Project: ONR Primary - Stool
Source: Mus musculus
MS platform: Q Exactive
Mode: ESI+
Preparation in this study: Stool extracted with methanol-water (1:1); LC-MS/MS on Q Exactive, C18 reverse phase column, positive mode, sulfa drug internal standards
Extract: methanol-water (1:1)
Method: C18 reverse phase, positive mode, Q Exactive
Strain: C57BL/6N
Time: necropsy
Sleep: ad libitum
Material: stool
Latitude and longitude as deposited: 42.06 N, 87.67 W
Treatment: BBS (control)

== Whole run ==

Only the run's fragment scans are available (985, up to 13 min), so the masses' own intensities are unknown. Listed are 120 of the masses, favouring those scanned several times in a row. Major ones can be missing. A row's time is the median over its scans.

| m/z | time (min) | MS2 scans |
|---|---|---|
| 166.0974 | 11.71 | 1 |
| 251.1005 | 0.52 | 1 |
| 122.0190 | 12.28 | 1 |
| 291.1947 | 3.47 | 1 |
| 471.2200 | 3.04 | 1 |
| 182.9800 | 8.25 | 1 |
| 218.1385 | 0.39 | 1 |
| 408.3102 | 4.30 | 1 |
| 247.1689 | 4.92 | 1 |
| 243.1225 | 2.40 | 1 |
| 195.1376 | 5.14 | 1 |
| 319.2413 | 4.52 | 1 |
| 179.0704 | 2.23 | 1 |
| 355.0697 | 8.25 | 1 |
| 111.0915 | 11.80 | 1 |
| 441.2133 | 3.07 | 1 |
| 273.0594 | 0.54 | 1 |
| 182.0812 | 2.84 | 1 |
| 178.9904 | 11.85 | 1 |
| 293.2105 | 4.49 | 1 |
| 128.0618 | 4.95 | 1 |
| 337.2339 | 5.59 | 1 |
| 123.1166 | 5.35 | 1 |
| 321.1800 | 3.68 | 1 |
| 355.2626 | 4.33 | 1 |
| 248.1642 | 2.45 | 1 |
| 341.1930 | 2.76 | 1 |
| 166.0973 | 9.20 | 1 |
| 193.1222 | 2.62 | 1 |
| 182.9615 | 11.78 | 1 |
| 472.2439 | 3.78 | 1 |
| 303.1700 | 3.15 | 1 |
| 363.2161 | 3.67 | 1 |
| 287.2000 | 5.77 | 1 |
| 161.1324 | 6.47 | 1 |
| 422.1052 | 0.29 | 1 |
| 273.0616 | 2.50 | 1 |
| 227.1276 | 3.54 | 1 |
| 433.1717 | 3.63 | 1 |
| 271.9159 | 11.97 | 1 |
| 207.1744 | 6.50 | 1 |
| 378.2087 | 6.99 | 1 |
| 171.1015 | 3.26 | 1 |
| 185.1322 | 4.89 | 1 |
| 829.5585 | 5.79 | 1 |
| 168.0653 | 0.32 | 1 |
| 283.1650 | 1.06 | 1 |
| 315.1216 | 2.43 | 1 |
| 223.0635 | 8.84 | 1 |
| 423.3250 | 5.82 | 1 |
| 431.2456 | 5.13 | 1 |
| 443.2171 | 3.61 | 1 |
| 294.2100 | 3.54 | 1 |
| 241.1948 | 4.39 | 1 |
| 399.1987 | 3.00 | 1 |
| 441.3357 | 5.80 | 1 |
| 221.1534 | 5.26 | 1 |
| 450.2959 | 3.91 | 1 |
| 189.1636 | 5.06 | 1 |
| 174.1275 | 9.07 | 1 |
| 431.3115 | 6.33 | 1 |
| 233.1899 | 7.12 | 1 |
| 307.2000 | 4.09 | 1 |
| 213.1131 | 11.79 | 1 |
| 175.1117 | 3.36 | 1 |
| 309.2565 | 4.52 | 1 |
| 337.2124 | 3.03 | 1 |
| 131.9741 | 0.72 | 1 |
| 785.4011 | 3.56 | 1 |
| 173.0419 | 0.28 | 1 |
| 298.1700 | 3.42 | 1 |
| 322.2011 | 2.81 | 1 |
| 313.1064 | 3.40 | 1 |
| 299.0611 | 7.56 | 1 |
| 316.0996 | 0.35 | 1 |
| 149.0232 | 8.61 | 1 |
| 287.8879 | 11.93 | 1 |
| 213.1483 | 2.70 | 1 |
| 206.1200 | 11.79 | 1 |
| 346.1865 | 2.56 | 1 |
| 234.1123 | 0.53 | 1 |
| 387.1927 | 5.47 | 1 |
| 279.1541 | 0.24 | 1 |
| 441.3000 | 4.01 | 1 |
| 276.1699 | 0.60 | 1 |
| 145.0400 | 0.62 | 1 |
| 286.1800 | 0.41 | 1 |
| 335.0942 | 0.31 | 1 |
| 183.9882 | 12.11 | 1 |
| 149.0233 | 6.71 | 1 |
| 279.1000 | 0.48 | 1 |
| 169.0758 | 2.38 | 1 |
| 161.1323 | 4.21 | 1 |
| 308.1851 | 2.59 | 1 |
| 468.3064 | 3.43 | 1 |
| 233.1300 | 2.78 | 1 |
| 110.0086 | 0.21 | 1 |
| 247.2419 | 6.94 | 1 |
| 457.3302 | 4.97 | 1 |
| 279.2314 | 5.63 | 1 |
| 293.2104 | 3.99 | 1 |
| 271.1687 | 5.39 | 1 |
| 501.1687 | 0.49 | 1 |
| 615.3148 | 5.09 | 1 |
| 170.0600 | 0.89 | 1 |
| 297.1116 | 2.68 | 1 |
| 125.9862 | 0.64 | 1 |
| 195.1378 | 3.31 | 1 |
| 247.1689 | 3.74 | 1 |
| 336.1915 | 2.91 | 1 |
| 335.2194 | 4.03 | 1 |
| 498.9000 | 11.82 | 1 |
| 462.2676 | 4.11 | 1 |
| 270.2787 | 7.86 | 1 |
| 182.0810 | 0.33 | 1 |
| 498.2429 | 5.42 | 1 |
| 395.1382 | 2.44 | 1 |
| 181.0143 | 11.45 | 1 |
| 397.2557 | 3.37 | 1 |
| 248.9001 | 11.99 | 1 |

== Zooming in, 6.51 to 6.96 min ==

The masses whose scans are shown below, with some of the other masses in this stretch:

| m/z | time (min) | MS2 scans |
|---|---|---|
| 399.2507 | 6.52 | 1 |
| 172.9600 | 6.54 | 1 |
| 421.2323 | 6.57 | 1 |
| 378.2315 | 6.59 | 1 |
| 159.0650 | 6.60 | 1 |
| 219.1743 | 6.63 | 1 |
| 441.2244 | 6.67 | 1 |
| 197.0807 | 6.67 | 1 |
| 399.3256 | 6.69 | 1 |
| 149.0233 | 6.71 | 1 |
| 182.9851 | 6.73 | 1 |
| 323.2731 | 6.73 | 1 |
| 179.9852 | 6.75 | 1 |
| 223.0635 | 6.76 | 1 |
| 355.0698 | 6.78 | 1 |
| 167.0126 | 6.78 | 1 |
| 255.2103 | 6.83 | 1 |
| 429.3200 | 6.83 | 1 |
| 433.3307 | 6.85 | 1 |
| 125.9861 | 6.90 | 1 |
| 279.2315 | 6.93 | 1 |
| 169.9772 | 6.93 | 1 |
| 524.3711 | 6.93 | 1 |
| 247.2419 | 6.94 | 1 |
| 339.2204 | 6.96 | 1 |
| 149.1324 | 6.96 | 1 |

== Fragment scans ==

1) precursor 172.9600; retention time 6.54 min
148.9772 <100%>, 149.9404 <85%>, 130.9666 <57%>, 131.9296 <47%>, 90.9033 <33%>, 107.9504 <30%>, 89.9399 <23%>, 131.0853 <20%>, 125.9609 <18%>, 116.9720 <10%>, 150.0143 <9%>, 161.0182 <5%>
Likely inorganic or metal-containing ion.

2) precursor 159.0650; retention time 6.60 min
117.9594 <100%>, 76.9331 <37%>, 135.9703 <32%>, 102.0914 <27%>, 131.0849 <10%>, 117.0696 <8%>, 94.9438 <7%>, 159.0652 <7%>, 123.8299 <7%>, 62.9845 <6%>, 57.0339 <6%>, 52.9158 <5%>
Likely inorganic or metal-containing ion. A better scan would help confirm this.

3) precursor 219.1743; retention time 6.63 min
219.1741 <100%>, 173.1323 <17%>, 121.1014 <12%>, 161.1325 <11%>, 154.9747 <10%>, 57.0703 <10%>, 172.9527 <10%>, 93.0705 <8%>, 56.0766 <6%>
C15H23O+; most likely C15H22O as [M+H]+. No structure assigned.
Peaks: m/z 219.1741 C15H23O+ precursor; m/z 173.1323 C13H17+ (C2H6O lost); m/z 161.1325 C12H17+ (C3H6O lost); m/z 121.1014 C9H13+ (C6H10O lost); m/z 93.0705 C7H9+; m/z 57.0703 C4H9+

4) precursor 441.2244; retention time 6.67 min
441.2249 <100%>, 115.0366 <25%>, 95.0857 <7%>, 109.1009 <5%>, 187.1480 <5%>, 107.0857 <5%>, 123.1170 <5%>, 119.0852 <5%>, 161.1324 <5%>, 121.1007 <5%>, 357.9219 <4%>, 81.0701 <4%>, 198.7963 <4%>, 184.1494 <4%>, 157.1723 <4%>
Tentatively COCC(Cc1ccc(OC)c(OC)c1)C(COC)Cc1ccc(OC)c(OC)c1 (C24H34O6, [M+Na]+). A better scan would help confirm this.
Peaks: m/z 441.2249 C24H34NaO6+ precursor; m/z 187.1480 C14H19+; m/z 161.1324 C12H17+; m/z 123.1170 C9H15+; m/z 121.1007 C9H13+; m/z 119.0852 C9H11+; m/z 115.0366 C3H8NaO3+; m/z 109.1009 C8H13+; m/z 107.0857 C8H11+; m/z 95.0857 C7H11+; m/z 81.0701 C6H9+
Candidates for C24H34O6 [M+Na]+, with the chance of each: COCC(Cc1ccc(OC)c(OC)c1)C(COC)Cc1ccc(OC)c(OC)c1 (59%); something else (41%)

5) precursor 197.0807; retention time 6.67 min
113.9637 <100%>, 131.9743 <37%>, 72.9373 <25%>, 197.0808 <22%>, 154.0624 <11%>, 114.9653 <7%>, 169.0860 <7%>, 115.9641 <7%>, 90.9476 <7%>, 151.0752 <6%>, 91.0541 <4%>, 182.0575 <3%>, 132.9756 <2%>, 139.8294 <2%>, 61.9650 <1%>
C10H13O4+; most likely C10H12O4 as [M+H]+. No structure assigned. Much of the strong signal is not assigned to this ion.

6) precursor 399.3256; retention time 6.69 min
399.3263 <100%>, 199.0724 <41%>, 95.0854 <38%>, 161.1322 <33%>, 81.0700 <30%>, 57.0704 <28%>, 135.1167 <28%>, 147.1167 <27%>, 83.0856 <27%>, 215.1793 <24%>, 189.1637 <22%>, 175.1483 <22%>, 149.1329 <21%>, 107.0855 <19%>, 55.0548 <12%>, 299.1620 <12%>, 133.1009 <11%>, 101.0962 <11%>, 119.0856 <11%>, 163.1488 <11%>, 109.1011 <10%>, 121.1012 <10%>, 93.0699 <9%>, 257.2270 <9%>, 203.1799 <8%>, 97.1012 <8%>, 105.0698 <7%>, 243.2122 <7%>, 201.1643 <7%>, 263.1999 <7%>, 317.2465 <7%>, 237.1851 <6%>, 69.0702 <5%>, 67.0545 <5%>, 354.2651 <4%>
Composition C27H43O2+; not identified further.
Peaks: m/z 399.3263 C27H43O2+ precursor; m/z 317.2465 C21H33O2+ (C6H10 lost); m/z 263.1999 C17H27O2+; m/z 257.2270 C19H29+; m/z 237.1851 C15H25O2+; m/z 215.1793 C16H23+; m/z 203.1799 C15H23+; m/z 201.1643 C15H21+; m/z 189.1637 C14H21+; m/z 175.1483 C13H19+; m/z 163.1488 C12H19+; m/z 161.1322 C12H17+; m/z 149.1329 C11H17+; m/z 147.1167 C11H15+; m/z 135.1167 C10H15+; m/z 133.1009 C10H13+; m/z 121.1012 C9H13+; m/z 119.0856 C9H11+; m/z 109.1011 C8H13+; m/z 107.0855 C8H11+; m/z 105.0698 C8H9+; m/z 101.0962 C6H13O+; m/z 97.1012 C7H13+; m/z 95.0854 C7H11+; m/z 93.0699 C7H9+; m/z 83.0856 C6H11+; m/z 81.0700 C6H9+; m/z 69.0702 C5H9+; m/z 67.0545 C5H7+; m/z 57.0704 C4H9+; m/z 55.0548 C4H7+
Candidates, with the chance of each: 3-hydroxy-5-cholestenoic acid, CC(CCCC(C)C1CCC2C3CC=C4CC(O)CCC4(C)C3CCC12C)C(=O)O as [M+H-H2O]+ (10%); 3beta,7beta-Dihydroxy-5beta-cholestan-26-oic acid, CC(CCCC(C)C1CCC2C3C(O)CC4CC(O)CCC4(C)C3CCC12C)C(=O)O as [M+H-2H2O]+ (4%); something else (86%)

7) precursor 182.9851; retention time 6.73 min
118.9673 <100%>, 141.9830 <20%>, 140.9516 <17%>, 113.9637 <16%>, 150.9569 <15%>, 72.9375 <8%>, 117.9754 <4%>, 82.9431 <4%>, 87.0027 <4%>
Likely inorganic or metal-containing ion.

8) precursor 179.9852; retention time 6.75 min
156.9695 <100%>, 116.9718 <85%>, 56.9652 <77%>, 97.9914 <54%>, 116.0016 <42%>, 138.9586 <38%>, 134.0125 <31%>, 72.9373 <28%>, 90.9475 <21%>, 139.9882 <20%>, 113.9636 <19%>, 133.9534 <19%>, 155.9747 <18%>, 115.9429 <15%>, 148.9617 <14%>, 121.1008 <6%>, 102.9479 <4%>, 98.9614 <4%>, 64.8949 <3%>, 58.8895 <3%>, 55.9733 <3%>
Likely inorganic or metal-containing ion.

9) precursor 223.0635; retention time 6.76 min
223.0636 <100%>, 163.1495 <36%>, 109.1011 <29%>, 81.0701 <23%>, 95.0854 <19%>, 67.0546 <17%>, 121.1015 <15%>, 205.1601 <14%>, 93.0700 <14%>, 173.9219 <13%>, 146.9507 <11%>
Likely inorganic or metal-containing ion. A better scan would help confirm this.

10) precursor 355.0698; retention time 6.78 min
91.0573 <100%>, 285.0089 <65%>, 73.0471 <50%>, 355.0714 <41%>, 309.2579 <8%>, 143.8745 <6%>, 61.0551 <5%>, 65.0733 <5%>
Likely siloxane background ion.

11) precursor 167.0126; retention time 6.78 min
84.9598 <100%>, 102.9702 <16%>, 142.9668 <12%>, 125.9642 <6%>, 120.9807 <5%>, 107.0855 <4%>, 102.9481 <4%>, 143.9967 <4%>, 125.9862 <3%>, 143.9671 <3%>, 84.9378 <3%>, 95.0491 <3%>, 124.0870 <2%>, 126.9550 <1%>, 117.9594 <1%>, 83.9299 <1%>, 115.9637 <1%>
Likely inorganic or metal-containing ion.

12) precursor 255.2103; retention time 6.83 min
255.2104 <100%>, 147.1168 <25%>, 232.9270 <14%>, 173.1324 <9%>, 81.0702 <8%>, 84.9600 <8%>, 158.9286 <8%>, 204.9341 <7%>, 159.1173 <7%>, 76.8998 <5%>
Ion formula probably C19H27+. A better scan would help confirm this.
Peaks: m/z 255.2104 C19H27+ precursor; m/z 173.1324 C13H17+ (C6H10 lost); m/z 159.1173 C12H15+ (C7H12 lost); m/z 147.1168 C11H15+; m/z 81.0702 C6H9+

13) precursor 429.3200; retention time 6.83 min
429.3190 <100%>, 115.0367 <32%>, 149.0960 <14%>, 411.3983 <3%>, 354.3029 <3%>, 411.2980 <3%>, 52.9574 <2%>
Ion formula probably C22H46NaO6+. A better scan would help confirm this.
Peaks: m/z 429.3190 C22H46NaO6+ precursor; m/z 149.0960 C10H13O+; m/z 115.0367 C3H8NaO3+

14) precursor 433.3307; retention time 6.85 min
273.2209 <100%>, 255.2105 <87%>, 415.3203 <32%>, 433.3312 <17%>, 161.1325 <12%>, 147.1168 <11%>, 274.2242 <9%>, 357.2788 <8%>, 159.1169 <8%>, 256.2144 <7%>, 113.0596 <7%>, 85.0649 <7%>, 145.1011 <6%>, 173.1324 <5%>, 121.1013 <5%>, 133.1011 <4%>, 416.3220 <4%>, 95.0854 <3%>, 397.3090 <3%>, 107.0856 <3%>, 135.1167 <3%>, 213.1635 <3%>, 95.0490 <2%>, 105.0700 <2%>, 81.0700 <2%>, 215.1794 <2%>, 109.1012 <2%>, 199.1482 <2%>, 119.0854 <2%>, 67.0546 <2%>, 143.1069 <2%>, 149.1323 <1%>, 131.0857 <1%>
Tentatively Barbourgenin, CC1C2C(CC3C4CCC5CC(O)CCC5(C)C4CCC32C)OC12CCC(CO)CO2 or a related isomer (C27H44O4, [M+H]+).
Peaks: m/z 433.3312 C27H45O4+ precursor; m/z 415.3203 C27H43O3+ (H2O lost); m/z 357.2788 C24H37O2+ (C3H8O2 lost); m/z 273.2209 C19H29O+; m/z 255.2105 C19H27+; m/z 173.1324 C13H17+; m/z 161.1325 C12H17+; m/z 159.1169 C12H15+; m/z 147.1168 C11H15+; m/z 145.1011 C11H13+; m/z 121.1013 C9H13+; m/z 113.0596 C6H9O2+; m/z 85.0649 C5H9O+

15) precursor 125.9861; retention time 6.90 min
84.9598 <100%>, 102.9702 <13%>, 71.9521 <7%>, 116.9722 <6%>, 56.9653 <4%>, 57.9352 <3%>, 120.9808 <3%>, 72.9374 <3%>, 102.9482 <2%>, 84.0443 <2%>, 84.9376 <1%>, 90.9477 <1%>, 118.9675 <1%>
Likely inorganic or metal-containing ion.

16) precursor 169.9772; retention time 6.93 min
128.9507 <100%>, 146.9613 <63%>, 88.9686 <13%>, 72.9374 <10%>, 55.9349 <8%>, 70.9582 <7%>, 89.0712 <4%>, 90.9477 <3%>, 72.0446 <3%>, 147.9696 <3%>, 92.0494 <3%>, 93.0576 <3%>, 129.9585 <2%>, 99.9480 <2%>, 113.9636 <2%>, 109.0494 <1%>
Likely inorganic or metal-containing ion.

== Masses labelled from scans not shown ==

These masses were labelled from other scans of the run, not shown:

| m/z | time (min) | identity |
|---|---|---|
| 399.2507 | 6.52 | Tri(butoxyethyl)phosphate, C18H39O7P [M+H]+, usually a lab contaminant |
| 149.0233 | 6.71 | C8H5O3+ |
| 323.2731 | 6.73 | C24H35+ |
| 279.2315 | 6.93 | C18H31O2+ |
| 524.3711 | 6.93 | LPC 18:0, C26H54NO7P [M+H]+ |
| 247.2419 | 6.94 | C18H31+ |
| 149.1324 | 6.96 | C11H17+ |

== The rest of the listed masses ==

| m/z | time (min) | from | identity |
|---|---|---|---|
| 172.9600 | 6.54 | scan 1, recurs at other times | probably an inorganic or metal-containing ion (perhaps background, or a peak's tail) |
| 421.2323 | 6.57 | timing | probably [M+Na]+ of the molecule that gives 399.2507 (Tri(butoxyethyl)phosphate), usually a lab contaminant |
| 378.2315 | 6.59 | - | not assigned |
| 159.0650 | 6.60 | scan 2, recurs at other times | probably an inorganic or metal-containing ion (perhaps background, or a peak's tail) |
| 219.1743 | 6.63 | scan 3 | probably C15H22O [M+H]+ |
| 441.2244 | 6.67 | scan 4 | tentatively COCC(Cc1ccc(OC)c(OC)c1)C(COC)Cc1ccc(OC)c(OC)c1, C24H34O6 [M+Na]+ |
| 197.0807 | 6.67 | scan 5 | probably C10H12O4 [M+H]+ (the spectrum may be mixed) |
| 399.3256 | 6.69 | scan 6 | C27H43O2+ |
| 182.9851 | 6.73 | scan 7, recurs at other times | probably an inorganic or metal-containing ion (perhaps background, or a peak's tail) |
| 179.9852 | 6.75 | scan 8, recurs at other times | probably an inorganic or metal-containing ion (perhaps background, or a peak's tail) |
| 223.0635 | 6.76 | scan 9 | probably an inorganic or metal-containing ion |
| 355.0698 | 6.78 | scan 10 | probably a siloxane background ion |
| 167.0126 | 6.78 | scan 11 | probably an inorganic or metal-containing ion |
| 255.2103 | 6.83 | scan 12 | tentatively C19H27+ |
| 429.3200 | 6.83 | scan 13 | tentatively C22H46NaO6+ |
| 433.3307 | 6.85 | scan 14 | tentatively Barbourgenin or an isomer, C27H44O4 [M+H]+ |
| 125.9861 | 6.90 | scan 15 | probably an inorganic or metal-containing ion |
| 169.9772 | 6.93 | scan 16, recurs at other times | probably an inorganic or metal-containing ion (perhaps background, or a peak's tail) |
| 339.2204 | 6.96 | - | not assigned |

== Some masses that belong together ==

- At 6.52 min, 2 masses probably come from one molecule, Tri(butoxyethyl)phosphate (C18H39O7P), usually a lab contaminant: 399.2507 [M+H]+ and 421.2323 [M+Na]+.